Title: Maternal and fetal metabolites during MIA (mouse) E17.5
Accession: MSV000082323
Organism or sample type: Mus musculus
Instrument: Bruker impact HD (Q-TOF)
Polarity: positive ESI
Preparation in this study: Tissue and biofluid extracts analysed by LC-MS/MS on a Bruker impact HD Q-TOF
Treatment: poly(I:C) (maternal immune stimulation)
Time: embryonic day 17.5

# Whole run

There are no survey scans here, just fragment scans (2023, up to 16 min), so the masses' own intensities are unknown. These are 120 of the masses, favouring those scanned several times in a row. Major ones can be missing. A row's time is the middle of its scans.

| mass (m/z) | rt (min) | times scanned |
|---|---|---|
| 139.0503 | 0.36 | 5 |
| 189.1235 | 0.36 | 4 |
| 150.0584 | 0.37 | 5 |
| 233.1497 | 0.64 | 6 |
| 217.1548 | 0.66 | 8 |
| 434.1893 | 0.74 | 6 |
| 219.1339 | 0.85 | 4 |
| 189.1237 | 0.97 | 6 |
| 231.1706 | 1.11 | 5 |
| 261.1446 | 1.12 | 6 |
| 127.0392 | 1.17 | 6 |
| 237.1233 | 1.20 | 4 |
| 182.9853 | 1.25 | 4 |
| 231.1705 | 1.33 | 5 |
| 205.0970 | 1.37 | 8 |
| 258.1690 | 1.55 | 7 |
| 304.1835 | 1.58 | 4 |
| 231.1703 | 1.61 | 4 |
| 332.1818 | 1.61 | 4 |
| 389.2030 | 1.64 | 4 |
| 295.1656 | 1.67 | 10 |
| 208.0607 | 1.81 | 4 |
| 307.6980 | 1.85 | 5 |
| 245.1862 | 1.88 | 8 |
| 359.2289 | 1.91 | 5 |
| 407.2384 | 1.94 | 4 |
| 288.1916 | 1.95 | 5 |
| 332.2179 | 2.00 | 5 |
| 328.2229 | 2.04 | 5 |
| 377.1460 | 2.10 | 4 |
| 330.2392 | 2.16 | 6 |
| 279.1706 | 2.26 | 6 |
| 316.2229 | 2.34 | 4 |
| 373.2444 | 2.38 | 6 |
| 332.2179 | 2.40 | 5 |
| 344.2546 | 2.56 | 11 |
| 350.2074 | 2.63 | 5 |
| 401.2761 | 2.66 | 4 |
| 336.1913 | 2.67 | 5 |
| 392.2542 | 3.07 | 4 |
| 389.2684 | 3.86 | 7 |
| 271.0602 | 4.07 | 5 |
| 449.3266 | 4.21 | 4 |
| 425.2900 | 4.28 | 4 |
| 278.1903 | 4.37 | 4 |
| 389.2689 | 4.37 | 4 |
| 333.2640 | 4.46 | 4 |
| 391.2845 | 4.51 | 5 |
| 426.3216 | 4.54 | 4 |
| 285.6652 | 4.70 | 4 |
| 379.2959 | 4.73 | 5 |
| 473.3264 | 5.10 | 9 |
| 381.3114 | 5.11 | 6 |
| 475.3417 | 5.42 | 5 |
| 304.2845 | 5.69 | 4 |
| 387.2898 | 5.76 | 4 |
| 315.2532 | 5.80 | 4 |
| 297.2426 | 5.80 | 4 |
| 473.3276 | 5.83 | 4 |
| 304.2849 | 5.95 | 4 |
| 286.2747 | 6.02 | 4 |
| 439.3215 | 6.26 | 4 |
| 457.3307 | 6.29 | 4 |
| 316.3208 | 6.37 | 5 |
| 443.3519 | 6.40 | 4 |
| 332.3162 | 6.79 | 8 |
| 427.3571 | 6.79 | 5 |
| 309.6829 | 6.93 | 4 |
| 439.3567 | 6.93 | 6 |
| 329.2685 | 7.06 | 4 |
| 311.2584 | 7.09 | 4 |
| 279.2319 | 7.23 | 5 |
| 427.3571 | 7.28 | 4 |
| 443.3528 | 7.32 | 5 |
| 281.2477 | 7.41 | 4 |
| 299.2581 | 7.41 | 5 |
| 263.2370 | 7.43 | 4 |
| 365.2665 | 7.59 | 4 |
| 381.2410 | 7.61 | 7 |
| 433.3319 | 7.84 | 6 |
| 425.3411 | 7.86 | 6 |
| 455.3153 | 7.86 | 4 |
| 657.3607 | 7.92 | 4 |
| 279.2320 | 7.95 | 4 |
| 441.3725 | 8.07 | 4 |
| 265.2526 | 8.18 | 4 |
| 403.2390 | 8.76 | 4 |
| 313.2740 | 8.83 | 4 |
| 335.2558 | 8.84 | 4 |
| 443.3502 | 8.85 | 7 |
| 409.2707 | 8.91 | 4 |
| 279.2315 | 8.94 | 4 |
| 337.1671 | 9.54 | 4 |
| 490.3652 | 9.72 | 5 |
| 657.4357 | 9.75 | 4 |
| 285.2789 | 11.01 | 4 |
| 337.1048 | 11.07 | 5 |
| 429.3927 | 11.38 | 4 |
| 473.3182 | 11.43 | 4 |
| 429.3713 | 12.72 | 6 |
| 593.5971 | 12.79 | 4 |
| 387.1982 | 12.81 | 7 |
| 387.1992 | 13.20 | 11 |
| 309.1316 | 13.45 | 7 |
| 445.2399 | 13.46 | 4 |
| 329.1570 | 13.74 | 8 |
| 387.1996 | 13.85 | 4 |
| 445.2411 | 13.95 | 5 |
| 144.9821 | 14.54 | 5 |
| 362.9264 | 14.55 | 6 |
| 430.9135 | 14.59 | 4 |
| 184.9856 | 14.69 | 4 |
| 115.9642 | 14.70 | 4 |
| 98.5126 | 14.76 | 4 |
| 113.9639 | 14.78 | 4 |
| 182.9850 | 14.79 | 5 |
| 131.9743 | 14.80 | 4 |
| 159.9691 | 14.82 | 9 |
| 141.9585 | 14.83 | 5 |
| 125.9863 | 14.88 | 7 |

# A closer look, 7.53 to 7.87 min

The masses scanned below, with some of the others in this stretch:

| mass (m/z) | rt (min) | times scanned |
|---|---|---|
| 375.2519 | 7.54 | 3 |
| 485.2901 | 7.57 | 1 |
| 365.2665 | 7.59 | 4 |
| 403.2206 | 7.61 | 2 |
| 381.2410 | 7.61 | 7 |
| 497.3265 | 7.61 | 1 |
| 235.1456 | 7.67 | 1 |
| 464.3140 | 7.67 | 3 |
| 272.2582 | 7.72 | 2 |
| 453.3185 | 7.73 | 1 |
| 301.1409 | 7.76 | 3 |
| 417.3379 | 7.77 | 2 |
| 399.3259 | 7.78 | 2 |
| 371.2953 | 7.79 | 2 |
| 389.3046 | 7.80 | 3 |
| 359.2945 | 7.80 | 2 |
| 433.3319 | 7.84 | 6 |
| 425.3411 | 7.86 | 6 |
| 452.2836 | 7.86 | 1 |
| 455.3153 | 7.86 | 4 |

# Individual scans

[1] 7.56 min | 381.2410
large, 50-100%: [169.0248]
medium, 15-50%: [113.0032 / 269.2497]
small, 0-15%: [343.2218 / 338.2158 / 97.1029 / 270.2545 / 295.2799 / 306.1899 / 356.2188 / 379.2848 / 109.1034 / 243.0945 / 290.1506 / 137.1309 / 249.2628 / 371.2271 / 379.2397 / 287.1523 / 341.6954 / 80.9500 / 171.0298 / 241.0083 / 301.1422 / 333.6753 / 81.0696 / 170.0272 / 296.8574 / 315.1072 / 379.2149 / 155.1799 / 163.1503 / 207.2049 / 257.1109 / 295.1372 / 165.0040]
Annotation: C18H38O6P+; most likely C18H37O6P as [M+H]+. No structure assigned. A better scan would help confirm this. Estimated probability 0.74.
Annotated peaks:
  81.0696 C6H9+
  155.1799 C11H23+
  169.0248 C4H10O5P+
  269.2497 C17H33O2+
Candidates, with the chance of each:
  C=CCOCC(COCCCCCCCCCCC)OCP(=O)(O)O as [M+H]+: 15%
  Tri(butoxyethyl)phosphate, CCCCOCCOP(=O)(OCCOCCCC)OCCOCCCC as [M+H-H2O]+: 4%
  3-[hydroxy(methoxy)phosphoryl]oxypropyl tetradecanoate, CCCCCCCCCCCCCC(=O)OCCCOP(=O)(O)OC as [M+H]+: 3%
  something else: 78%

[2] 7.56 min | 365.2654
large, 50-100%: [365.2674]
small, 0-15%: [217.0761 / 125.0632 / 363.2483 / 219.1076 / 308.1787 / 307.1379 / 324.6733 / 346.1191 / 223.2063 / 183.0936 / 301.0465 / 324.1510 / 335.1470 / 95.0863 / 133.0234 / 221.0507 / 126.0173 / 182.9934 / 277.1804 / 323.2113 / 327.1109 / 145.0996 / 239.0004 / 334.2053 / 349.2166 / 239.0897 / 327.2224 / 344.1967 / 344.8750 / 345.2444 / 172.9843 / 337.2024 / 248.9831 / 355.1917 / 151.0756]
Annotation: Best ion formula, uncertain: C22H37O4+. A better scan would help confirm this.

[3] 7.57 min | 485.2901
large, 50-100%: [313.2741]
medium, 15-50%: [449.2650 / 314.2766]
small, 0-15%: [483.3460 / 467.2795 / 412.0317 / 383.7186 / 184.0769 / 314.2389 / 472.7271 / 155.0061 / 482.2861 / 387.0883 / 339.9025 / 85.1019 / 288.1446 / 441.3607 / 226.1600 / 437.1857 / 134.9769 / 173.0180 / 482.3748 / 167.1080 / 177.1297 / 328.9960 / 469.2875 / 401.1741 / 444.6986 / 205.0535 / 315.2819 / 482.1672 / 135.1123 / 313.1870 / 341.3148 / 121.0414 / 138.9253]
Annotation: Likely the lipid LPG 16:0 (C22H45O9P, [M+H]+). Estimated probability 0.75.
Annotated peaks:
  85.1019 C6H13+
  167.1080 C10H15O2+
  313.2741 C19H37O3+
  449.2650 C22H42O7P+
  467.2795 C22H44O8P+

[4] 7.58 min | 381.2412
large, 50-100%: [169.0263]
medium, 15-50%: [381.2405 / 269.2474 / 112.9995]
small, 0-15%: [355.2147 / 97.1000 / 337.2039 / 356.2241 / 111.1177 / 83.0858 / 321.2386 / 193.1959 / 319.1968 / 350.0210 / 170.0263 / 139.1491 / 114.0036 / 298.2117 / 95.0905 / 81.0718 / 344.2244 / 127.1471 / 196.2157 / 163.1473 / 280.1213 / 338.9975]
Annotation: C18H38O6P+; most likely C18H37O6P as [M+H]+. No structure assigned. A better scan would help confirm this. Estimated probability 0.72.
Annotated peaks:
  83.0858 C6H11+
  97.1000 C7H13+
  111.1177 C8H15+
  112.9995 CH6O4P+
  169.0263 C4H10O5P+
  269.2474 C17H33O2+
  381.2405 precursor
Candidates, with the chance of each:
  C=CCOCC(COCCCCCCCCCCC)OCP(=O)(O)O as [M+H]+: 15%
  Tri(butoxyethyl)phosphate, CCCCOCCOP(=O)(OCCOCCCC)OCCOCCCC as [M+H-H2O]+: 4%
  3-[hydroxy(methoxy)phosphoryl]oxypropyl tetradecanoate, CCCCCCCCCCCCCC(=O)OCCCOP(=O)(O)OC as [M+H]+: 3%
  something else: 78%

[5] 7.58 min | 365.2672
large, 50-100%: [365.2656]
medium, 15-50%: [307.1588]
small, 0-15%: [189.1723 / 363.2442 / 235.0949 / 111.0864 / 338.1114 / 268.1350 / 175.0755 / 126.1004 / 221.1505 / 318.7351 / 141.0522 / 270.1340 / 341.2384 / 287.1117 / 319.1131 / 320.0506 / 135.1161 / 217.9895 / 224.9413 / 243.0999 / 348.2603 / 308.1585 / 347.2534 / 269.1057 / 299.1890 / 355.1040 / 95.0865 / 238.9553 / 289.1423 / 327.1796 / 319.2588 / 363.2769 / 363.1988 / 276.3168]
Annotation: Best ion formula, uncertain: C22H37O4+. A better scan would help confirm this.

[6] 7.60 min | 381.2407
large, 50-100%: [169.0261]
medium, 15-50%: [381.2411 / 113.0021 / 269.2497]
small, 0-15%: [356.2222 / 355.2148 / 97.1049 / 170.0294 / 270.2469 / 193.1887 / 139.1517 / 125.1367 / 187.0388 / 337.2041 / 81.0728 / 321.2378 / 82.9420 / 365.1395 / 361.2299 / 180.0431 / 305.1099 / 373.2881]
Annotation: C18H38O6P+; most likely C18H37O6P as [M+H]+. No structure assigned. A better scan would help confirm this. Estimated probability 0.74.
Annotated peaks:
  169.0261 C4H10O5P+
  269.2497 C17H33O2+
  381.2411 precursor
Candidates, with the chance of each:
  C=CCOCC(COCCCCCCCCCCC)OCP(=O)(O)O as [M+H]+: 15%
  Tri(butoxyethyl)phosphate, CCCCOCCOP(=O)(OCCOCCCC)OCCOCCCC as [M+H-H2O]+: 4%
  3-[hydroxy(methoxy)phosphoryl]oxypropyl tetradecanoate, CCCCCCCCCCCCCC(=O)OCCCOP(=O)(O)OC as [M+H]+: 3%
  something else: 78%

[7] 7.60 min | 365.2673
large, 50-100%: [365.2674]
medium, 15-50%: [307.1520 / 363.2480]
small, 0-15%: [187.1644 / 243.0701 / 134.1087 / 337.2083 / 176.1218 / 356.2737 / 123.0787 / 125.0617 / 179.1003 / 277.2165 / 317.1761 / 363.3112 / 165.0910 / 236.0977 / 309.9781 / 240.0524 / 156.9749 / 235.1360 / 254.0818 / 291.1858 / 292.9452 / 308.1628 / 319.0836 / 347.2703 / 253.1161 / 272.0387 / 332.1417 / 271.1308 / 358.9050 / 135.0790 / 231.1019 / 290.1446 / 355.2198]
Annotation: Best ion formula, uncertain: C22H37O4+. A better scan would help confirm this.

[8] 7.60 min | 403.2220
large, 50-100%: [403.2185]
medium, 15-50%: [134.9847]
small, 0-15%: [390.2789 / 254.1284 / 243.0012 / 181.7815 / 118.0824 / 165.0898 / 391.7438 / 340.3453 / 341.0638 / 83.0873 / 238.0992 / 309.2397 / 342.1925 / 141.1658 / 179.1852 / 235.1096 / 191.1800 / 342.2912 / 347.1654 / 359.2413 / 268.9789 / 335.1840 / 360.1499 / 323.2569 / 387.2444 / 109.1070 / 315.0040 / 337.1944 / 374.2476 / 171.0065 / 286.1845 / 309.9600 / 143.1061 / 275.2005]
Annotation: Comes out with scan 1, and together they fit one molecule, C18H37O6P, as [M+H]+ there and [M+Na]+ here. From this scan alone: Mass differences fit HPO3 to 323.2569. No formula scored well. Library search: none.

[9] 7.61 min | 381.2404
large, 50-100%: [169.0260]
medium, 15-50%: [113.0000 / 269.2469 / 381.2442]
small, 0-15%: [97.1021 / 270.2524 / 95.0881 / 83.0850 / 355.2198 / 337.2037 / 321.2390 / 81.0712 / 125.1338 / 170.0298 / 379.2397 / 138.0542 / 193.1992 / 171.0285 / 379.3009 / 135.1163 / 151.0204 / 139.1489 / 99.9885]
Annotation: C18H38O6P+; most likely C18H37O6P as [M+H]+. No structure assigned. A better scan would help confirm this. Estimated probability 0.74.
Annotated peaks:
  83.0850 C6H11+
  97.1021 C7H13+
  113.0000 CH6O4P+
  169.0260 C4H10O5P+
  269.2469 C17H33O2+
  381.2442 precursor
Candidates, with the chance of each:
  C=CCOCC(COCCCCCCCCCCC)OCP(=O)(O)O as [M+H]+: 15%
  Tri(butoxyethyl)phosphate, CCCCOCCOP(=O)(OCCOCCCC)OCCOCCCC as [M+H-H2O]+: 4%
  3-[hydroxy(methoxy)phosphoryl]oxypropyl tetradecanoate, CCCCCCCCCCCCCC(=O)OCCCOP(=O)(O)OC as [M+H]+: 3%
  something else: 78%

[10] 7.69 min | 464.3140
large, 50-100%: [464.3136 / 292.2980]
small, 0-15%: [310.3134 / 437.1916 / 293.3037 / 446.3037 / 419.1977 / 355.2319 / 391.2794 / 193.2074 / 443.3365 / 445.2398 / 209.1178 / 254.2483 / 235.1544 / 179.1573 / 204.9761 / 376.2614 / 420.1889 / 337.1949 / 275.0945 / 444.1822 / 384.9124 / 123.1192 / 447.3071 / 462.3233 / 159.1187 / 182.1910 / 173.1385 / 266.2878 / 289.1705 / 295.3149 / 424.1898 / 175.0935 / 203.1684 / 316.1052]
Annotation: A weak lead: LPE O-18:2, C23H46NO6P, [M+H]+. Estimated probability 0.65.
Annotated peaks:
  182.1910 C12H24N+
  209.1178 C12H17O3+
  254.2483 C16H32NO+
  292.2980 C20H38N+
  310.3134 C20H40NO+
  376.2614 C19H39NO4P+
  446.3037 C23H45NO5P+
  464.3136 precursor

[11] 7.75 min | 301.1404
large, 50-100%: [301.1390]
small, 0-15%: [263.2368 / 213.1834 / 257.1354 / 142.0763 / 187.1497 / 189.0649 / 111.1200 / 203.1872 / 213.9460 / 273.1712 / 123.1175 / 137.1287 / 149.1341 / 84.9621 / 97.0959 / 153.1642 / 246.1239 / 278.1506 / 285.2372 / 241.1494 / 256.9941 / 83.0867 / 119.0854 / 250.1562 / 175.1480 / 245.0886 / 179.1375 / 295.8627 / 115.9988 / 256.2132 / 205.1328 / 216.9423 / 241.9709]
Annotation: The ion is C16H22NaO4+. Another ion of the same compound would help confirm this.

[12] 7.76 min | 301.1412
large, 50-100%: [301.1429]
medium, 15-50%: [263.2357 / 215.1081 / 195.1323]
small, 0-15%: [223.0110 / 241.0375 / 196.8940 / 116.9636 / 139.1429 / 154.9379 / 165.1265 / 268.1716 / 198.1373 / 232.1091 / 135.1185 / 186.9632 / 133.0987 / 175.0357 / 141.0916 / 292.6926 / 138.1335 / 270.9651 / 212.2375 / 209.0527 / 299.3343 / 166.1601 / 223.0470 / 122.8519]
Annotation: The ion is C16H22NaO4+. Another ion of the same compound would help confirm this.

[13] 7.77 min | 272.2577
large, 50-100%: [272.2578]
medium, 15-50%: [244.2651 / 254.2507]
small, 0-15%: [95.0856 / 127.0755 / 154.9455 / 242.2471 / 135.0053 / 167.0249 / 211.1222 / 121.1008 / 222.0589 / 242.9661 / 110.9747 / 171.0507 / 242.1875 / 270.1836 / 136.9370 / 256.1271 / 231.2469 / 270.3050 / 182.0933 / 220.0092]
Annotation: The ion is C16H34NO2+.

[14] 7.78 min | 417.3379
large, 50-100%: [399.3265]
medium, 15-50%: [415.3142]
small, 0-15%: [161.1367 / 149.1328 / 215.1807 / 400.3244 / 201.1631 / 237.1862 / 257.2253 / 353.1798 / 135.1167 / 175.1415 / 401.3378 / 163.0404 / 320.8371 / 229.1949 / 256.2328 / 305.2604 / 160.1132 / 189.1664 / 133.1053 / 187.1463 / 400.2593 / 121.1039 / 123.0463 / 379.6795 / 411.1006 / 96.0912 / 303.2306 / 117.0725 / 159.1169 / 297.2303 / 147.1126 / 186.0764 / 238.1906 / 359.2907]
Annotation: The ion is C27H45O3+. Estimated probability 0.99. Class: Steroids and steroid derivatives.
Annotated peaks:
  135.1167 C10H15+
  149.1328 C11H17+
  159.1169 C12H15+
  163.0404 C9H7O3+
  201.1631 C15H21+
  215.1807 C16H23+
  229.1949 C17H25+
  237.1862 C15H25O2+
  257.2253 C19H29+
  303.2306 C20H31O2+
  399.3265 C27H43O2+

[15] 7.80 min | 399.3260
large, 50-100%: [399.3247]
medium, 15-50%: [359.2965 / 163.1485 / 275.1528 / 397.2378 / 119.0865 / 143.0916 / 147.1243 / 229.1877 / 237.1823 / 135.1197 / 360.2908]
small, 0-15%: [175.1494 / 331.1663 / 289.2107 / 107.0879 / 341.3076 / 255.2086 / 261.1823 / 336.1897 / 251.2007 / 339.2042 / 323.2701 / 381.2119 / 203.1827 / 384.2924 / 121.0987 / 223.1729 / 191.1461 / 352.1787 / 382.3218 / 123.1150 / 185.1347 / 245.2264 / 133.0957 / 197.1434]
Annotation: The ion is C27H43O2+.

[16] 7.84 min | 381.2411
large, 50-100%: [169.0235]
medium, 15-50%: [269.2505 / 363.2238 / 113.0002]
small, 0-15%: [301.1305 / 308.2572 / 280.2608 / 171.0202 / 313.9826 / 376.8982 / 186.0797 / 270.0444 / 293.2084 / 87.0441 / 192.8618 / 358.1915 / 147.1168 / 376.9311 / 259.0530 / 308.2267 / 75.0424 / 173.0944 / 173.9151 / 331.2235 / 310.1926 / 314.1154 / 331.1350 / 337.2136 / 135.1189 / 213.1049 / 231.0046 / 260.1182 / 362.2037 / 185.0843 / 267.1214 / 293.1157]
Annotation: Fragments with one fitting formula: 169.0235 C6H5N2O4+, 147.1168 C11H15+, 87.0441 C4H7O2+. No formula scored well. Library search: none.

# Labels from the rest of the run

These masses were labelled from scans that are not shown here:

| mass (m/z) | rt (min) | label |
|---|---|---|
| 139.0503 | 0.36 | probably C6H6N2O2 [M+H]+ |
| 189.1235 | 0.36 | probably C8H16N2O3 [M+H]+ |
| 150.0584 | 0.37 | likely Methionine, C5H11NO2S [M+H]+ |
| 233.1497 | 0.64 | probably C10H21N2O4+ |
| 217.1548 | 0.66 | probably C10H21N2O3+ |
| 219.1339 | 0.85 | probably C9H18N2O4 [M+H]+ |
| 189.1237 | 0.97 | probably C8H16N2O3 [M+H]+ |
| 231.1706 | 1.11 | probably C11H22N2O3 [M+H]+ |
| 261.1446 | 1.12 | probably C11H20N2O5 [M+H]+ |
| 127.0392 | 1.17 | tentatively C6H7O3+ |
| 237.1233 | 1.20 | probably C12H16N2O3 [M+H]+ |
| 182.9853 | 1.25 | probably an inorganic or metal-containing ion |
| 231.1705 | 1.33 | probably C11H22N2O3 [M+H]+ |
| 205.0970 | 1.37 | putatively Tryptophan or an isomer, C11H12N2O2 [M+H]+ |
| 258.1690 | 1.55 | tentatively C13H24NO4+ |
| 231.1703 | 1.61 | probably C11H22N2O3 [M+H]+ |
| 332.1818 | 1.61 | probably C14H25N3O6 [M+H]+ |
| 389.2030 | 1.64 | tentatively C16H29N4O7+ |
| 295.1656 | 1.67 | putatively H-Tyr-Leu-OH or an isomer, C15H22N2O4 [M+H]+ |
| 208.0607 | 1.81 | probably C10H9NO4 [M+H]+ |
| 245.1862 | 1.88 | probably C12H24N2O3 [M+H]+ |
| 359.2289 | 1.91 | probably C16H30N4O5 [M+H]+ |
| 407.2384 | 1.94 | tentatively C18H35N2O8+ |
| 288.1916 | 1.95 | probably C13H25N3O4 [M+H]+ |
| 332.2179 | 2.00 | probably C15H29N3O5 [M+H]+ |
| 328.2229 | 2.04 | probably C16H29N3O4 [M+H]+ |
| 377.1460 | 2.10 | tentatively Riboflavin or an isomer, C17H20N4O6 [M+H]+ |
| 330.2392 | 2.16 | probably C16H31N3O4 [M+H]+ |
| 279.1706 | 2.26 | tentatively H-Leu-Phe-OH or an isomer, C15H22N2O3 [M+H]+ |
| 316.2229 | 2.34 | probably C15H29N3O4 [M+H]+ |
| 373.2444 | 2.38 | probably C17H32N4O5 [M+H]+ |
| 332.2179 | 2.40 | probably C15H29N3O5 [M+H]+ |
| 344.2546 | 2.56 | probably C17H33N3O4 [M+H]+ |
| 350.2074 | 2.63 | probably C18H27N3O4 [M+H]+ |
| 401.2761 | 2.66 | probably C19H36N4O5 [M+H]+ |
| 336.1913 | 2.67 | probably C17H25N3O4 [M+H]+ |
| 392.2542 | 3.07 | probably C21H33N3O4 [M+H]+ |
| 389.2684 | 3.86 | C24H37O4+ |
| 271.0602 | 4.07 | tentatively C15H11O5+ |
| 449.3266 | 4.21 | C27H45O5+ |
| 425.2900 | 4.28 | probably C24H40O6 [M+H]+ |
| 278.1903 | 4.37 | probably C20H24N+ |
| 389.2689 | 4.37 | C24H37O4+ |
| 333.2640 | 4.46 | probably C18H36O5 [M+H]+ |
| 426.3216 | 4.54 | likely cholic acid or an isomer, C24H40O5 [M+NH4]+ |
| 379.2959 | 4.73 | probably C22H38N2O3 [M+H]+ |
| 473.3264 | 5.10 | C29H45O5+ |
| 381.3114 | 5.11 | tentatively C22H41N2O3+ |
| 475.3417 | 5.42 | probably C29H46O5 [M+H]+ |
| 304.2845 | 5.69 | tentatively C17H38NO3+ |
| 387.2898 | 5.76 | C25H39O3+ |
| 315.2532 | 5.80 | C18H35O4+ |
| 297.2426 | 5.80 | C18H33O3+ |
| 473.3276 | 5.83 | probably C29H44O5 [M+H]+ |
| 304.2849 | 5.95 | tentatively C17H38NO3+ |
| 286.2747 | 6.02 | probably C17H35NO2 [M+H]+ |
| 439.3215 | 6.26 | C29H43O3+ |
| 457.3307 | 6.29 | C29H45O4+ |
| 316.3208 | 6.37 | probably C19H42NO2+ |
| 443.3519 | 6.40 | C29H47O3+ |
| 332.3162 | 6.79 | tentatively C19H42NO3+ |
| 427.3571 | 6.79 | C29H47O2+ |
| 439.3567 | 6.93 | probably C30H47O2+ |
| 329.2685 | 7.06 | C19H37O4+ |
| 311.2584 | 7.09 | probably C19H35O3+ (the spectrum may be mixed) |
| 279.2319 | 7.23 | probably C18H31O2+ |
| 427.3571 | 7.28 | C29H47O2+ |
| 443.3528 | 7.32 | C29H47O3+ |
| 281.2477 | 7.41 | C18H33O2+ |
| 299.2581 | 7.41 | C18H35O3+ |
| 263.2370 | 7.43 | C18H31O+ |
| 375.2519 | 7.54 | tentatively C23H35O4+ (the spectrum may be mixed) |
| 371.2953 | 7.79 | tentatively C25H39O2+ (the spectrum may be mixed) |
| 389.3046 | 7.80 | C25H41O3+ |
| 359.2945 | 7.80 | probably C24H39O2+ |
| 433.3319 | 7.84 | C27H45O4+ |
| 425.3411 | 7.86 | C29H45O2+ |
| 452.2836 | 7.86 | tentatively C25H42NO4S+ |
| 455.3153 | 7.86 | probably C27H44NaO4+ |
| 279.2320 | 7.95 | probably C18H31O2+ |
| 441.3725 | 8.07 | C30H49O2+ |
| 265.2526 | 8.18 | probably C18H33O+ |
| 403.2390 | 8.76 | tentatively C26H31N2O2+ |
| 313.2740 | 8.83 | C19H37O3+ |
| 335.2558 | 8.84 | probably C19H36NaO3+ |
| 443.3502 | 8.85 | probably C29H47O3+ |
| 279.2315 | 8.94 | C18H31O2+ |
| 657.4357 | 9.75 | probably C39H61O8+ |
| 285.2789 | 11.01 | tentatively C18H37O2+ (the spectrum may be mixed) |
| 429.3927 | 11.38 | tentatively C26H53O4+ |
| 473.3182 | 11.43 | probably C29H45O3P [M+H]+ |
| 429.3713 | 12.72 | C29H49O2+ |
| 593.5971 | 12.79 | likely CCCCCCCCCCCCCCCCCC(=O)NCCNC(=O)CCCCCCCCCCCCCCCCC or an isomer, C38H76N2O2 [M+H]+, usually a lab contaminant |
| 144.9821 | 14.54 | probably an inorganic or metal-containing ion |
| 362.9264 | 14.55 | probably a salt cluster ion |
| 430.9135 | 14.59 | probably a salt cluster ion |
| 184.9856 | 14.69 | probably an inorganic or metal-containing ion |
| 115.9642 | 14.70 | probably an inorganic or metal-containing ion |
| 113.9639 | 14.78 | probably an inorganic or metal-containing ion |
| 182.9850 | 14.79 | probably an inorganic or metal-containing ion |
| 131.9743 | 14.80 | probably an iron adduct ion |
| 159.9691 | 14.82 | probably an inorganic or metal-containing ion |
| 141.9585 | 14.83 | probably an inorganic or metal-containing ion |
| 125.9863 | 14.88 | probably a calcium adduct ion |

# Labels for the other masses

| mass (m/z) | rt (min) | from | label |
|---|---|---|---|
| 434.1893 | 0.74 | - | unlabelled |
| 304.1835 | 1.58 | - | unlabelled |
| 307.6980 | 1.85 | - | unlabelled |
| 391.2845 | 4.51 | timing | probably [M+H-H2O]+ of the molecule that gives 426.3216 (likely cholic acid or an isomer) |
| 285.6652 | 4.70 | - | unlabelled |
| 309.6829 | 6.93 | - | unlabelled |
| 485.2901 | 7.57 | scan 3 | likely LPG 16:0, C22H45O9P [M+H]+ |
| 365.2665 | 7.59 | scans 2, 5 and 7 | tentatively C22H37O4+ |
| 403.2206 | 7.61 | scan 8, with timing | probably [M+Na]+ of the molecule that gives 381.2410 (C18H37O6P) |
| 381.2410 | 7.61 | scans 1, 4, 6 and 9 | probably C18H37O6P [M+H]+ |
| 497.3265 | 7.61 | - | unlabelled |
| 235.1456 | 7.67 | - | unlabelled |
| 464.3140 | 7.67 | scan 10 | tentatively LPE O-18:2, C23H46NO6P [M+H]+ |
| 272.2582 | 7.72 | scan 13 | probably C16H34NO2+ |
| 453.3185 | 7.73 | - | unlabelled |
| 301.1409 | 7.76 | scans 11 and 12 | probably C16H22NaO4+ |
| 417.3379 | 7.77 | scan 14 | C27H45O3+ |
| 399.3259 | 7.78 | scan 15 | probably C27H43O2+ |
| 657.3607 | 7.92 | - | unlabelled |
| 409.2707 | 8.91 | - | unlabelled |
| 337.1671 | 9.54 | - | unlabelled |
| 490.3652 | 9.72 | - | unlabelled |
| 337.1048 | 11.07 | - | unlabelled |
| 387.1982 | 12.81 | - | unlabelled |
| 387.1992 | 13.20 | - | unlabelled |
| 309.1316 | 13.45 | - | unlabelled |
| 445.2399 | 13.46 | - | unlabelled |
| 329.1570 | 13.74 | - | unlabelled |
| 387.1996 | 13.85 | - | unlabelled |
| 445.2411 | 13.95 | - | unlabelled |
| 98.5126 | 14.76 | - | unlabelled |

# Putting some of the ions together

- At 4.54 min, 2 masses probably come from one molecule, likely cholic acid or an isomer (C24H40O5): 426.3216 [M+NH4]+ and 391.2845 [M+H-H2O]+.
- At 7.61 min, 2 masses probably come from one molecule, C18H37O6P: 381.2410 [M+H]+ and 403.2206 [M+Na]+.